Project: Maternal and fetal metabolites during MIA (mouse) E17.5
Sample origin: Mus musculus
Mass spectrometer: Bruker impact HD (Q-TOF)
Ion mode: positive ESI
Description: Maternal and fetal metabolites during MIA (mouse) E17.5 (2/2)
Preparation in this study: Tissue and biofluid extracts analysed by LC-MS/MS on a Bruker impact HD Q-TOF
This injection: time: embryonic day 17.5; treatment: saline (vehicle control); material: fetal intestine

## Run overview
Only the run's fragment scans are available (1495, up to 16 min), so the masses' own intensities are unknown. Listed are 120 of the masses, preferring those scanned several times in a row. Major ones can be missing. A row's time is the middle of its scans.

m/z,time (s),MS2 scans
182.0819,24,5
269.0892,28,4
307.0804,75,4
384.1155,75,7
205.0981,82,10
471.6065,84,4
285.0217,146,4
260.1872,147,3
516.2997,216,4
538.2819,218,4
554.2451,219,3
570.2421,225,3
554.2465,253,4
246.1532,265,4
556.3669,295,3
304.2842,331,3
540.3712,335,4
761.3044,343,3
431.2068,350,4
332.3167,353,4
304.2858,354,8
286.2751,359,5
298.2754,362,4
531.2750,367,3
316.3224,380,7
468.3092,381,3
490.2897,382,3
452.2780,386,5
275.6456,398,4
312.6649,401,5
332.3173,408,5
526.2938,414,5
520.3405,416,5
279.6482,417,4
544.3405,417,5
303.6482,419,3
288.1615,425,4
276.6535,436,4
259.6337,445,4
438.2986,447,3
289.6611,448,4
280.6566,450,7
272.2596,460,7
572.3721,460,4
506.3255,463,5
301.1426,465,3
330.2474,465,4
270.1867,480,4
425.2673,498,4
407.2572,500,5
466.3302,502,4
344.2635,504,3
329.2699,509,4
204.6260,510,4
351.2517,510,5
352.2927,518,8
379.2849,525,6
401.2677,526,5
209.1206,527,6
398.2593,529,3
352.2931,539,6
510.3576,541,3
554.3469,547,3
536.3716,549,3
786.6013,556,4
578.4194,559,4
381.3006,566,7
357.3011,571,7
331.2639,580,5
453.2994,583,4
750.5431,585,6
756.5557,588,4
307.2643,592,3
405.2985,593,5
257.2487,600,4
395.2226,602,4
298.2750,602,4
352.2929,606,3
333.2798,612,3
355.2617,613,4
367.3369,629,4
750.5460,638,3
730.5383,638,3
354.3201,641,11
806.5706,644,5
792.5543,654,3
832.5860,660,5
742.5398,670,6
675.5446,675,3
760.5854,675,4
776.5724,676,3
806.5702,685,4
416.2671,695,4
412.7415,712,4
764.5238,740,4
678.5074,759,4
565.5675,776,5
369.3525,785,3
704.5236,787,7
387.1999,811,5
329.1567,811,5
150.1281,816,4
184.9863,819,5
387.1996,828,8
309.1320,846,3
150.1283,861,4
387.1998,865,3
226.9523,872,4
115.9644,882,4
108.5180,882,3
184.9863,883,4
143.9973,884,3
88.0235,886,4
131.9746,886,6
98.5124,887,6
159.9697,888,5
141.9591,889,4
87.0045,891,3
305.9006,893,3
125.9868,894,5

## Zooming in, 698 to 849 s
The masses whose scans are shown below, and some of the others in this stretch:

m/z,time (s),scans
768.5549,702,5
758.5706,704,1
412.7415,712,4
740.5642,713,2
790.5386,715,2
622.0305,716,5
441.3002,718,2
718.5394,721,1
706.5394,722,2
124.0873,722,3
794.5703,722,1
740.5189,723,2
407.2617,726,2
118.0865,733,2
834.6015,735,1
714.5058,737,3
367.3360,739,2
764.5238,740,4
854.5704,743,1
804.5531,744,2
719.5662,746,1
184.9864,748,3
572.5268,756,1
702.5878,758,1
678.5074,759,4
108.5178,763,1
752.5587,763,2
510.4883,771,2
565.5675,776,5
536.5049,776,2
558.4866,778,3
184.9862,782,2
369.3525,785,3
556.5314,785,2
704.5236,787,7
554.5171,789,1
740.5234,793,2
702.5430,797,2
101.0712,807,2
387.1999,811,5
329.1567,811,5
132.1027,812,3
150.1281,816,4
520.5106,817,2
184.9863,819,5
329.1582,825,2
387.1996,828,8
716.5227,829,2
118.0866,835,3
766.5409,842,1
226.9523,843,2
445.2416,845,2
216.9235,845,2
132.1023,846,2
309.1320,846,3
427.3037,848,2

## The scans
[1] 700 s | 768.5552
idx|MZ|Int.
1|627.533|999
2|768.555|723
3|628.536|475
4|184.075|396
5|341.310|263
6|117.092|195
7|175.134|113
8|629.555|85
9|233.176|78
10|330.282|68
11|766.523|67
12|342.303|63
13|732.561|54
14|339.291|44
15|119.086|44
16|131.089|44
Composition C43H79NO8P+; not identified further. (p = 1.00). Class: Glycerophospholipids.
Annotated peaks:
768.555 precursor
629.555 C41H73O4+ (C2H6NO4P lost)
342.303 C20H40NO3+
341.310 C24H39N+•
339.291 C21H39O3+
330.282 C22H36NO+
233.176 C12H25O4+
184.075 C5H15NO4P+
175.134 C9H19O3+
119.086 C9H11+
117.092 C6H13O2+

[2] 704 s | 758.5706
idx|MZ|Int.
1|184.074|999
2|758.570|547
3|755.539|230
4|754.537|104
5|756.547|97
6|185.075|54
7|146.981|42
Ion formula probably C42H81NO8P+. This spectrum alone may not be enough to confirm it. (p = 0.66).
Annotated peaks:
758.570 precursor
184.074 C5H15NO4P+

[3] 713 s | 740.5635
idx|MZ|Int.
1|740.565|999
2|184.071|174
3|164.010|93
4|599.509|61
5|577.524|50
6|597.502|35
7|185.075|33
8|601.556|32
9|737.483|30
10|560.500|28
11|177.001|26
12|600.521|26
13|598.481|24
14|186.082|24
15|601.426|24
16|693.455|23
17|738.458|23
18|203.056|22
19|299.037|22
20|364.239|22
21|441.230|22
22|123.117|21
Ion formula probably C42H79NO7P+. A better scan would help confirm this.

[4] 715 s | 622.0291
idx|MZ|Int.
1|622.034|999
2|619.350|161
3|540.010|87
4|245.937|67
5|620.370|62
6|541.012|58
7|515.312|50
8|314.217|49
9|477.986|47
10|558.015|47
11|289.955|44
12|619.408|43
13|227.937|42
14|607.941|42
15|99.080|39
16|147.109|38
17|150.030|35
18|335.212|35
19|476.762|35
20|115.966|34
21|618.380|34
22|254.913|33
Losses from the precursor: CH2O2 + H2O to 558.015. Low-mass fragments fit 150.030 C6H4N3O2+. Formula: undetermined. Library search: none.

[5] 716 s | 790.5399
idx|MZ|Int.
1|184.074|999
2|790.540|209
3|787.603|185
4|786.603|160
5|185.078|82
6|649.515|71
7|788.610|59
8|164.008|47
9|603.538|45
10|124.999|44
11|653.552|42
Composition C45H77NO8P+; not identified further. (p = 0.97). Class: Glycerophospholipids. A better scan would help confirm this.
Annotated peaks:
790.540 precursor
653.552 C43H73O4+ (C2H4NO4P lost)
603.538 C39H71O4+ (C6H6NO4P lost)
184.074 C5H15NO4P+

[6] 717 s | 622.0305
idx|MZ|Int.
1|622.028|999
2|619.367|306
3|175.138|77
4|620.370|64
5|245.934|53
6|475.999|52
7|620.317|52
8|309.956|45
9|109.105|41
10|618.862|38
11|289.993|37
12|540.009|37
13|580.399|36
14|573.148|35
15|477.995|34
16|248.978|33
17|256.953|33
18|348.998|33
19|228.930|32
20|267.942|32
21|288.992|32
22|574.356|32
Formula: undetermined. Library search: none.

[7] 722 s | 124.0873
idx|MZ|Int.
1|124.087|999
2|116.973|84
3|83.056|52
Ion formula probably C6H10N3+. A better scan would help confirm this.

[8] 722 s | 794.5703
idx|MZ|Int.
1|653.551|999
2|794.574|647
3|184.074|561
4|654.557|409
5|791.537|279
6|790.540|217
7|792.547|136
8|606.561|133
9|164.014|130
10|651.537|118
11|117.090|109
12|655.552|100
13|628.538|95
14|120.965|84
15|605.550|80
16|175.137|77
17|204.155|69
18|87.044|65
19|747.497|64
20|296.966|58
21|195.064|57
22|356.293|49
Composition C45H81NO8P+; not identified further.

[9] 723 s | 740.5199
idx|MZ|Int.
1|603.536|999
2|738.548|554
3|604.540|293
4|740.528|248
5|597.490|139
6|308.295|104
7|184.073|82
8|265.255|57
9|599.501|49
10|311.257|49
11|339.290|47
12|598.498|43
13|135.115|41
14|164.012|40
Probably PE 34:1, C39H76NO8P, as [M+Na]+. This ion alone may not settle the call. (p = 0.89).
Annotated peaks:
740.528 precursor
603.536 C37H72NaO4+ (C2H4NO4P lost)
311.257 C17H36NaO3+
265.255 C18H33O+

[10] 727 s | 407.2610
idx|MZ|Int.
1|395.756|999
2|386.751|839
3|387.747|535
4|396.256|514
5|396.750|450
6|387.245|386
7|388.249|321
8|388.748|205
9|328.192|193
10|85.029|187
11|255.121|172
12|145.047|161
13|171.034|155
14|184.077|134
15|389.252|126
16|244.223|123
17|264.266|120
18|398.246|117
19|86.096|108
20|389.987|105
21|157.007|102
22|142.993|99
Low-mass fragments fit 85.029 C4H5O2+. Formula: undetermined. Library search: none.

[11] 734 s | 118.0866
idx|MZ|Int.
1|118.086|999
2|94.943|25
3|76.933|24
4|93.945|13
Ion formula probably C5H12NO2+.

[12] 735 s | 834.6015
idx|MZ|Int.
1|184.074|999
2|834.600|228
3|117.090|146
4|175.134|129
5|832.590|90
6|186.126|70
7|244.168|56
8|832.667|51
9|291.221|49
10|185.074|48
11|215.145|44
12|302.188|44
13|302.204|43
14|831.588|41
Probably PC 40:6, C48H84NO8P, as [M+H]+. (p = 0.88).
Annotated peaks:
834.600 precursor
302.188 C15H29NO3P+
184.074 C5H15NO4P+
175.134 C9H19O3+

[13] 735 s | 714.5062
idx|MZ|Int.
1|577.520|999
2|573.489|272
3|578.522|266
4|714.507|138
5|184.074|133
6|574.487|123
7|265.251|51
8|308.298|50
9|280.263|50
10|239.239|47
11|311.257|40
Ion formula probably C39H73NO8P+. (p = 0.85).
Annotated peaks:
714.507 precursor
577.520 C37H69O4+ (C2H4NO4P lost)
574.487 C36H64NO4+ (C3H9O4P lost)
573.489 C37H65O4+ (C2H8NO4P lost)
239.239 C16H31O+
184.074 C5H15NO4P+

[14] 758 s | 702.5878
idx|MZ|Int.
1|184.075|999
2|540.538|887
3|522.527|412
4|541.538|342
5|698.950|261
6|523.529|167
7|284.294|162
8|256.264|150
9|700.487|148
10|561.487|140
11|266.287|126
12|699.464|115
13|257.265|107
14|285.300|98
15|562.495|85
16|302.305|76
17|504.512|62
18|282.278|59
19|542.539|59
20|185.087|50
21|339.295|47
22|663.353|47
Losses from the precursor: C6H10O5 to 540.538, C6H12O6 to 522.527. Formula: undetermined. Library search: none.

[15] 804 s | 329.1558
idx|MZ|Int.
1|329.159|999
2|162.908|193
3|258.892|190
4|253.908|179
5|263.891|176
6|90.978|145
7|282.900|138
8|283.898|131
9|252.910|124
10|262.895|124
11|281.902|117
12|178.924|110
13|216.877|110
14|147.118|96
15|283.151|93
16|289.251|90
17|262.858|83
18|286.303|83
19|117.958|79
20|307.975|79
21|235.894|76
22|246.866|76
Losses from the precursor: CH2O2 to 283.151. Low-mass fragments fit 147.118 C11H15+. Formula: undetermined. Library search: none.

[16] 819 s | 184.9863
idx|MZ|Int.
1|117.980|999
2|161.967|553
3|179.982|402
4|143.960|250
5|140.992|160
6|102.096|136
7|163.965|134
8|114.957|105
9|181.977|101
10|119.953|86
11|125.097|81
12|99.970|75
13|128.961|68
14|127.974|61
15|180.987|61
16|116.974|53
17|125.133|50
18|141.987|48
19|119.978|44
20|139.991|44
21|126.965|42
Likely inorganic or metal-containing ion. (p = 0.80)

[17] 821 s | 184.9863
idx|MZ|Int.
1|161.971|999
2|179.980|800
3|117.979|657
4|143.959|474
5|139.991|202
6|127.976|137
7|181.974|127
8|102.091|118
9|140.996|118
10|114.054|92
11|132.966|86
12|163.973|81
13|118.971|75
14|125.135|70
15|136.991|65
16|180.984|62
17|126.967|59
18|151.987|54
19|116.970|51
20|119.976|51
Likely inorganic or metal-containing ion. (p = 0.80)

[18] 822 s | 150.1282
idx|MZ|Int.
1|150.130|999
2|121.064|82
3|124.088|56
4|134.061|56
Composition C10H16N+; not identified further.

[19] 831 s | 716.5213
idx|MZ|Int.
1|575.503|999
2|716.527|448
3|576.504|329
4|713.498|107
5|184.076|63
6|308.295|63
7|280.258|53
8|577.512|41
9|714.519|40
Composition C39H75NO8P+; not identified further.

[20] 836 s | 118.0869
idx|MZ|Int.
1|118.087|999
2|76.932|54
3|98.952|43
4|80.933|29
Ion formula probably C5H12NO2+. A better scan would help confirm this.

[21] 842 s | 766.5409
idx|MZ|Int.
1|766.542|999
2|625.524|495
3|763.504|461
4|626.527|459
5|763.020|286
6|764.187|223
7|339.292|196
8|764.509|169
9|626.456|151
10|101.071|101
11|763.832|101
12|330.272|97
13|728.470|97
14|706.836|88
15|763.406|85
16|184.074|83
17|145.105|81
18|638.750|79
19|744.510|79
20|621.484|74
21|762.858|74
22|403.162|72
Ion formula probably C43H77NO8P+.

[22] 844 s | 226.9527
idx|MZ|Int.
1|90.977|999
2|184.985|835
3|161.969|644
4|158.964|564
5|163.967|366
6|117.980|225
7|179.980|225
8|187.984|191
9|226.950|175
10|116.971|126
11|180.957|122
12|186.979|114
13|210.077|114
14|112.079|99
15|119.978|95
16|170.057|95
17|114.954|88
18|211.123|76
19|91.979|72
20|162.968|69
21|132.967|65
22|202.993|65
Likely salt cluster ion. A better scan would help confirm this. (p = 0.77)

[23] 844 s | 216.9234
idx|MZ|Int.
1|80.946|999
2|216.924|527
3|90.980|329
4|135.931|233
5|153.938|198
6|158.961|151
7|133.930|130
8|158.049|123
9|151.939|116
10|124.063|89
Likely salt cluster ion: C2H2O4ClNa4+. A better scan would help confirm this. (p = 0.95)

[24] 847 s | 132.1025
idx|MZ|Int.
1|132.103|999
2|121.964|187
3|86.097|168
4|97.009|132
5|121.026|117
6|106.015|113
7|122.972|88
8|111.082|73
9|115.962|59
Ion formula probably C6H14NO2+.

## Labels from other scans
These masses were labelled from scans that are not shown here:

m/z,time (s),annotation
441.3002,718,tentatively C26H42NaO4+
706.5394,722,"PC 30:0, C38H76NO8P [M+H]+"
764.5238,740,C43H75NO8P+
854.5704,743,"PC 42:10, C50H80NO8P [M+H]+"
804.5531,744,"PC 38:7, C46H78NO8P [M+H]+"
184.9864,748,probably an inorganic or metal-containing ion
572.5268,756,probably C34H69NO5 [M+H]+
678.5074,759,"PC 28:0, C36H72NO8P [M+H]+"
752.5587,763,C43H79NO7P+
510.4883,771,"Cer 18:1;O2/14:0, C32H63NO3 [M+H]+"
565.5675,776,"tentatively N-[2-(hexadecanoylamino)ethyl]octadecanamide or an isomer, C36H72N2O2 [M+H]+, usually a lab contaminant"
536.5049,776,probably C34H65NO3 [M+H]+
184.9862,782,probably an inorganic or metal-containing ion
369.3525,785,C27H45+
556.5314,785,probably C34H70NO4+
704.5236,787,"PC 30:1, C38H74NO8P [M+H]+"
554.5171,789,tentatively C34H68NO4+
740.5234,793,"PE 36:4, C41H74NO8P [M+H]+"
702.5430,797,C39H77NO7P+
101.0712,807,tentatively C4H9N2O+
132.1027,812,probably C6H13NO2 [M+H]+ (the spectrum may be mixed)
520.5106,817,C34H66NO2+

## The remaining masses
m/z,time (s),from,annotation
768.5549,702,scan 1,C43H79NO8P+
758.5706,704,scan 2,tentatively C42H81NO8P+
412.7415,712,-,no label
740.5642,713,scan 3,tentatively C42H79NO7P+
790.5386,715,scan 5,probably C45H77NO8P+
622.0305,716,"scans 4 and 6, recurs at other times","no label (perhaps background, or a peak's tail)"
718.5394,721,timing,probably [M+H]+ of the molecule that gives 740.5189 (likely PE 34:1)
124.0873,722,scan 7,tentatively C6H10N3+
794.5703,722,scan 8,probably C45H81NO8P+
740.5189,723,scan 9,"likely PE 34:1, C39H76NO8P [M+Na]+"
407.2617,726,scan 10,no label
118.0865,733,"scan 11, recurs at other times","tentatively C5H12NO2+ (perhaps background, or a peak's tail)"
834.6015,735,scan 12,"likely PC 40:6, C48H84NO8P [M+H]+"
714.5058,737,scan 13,tentatively C39H73NO8P+
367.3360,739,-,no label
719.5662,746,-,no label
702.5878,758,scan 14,no label
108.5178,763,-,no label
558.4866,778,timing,probably [M+Na]+ of the molecule that gives 536.5049 (C34H65NO3)
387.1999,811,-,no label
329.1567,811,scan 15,no label
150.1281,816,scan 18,probably C10H16N+
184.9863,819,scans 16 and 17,probably an inorganic or metal-containing ion
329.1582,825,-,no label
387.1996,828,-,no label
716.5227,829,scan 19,probably C39H75NO8P+
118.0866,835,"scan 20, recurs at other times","tentatively C5H12NO2+ (perhaps background, or a peak's tail)"
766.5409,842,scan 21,tentatively C43H77NO8P+
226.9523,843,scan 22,probably a salt cluster ion
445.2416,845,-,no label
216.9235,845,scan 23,probably a salt cluster ion
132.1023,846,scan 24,tentatively C6H14NO2+
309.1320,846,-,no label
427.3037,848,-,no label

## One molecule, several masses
- At 723 s, 2 masses probably come from one molecule, likely PE 34:1 (C39H76NO8P): 740.5189 [M+Na]+ and 718.5394 [M+H]+.
- At 776 s, 2 masses probably come from one molecule, C34H65NO3: 536.5049 [M+H]+ and 558.4866 [M+Na]+.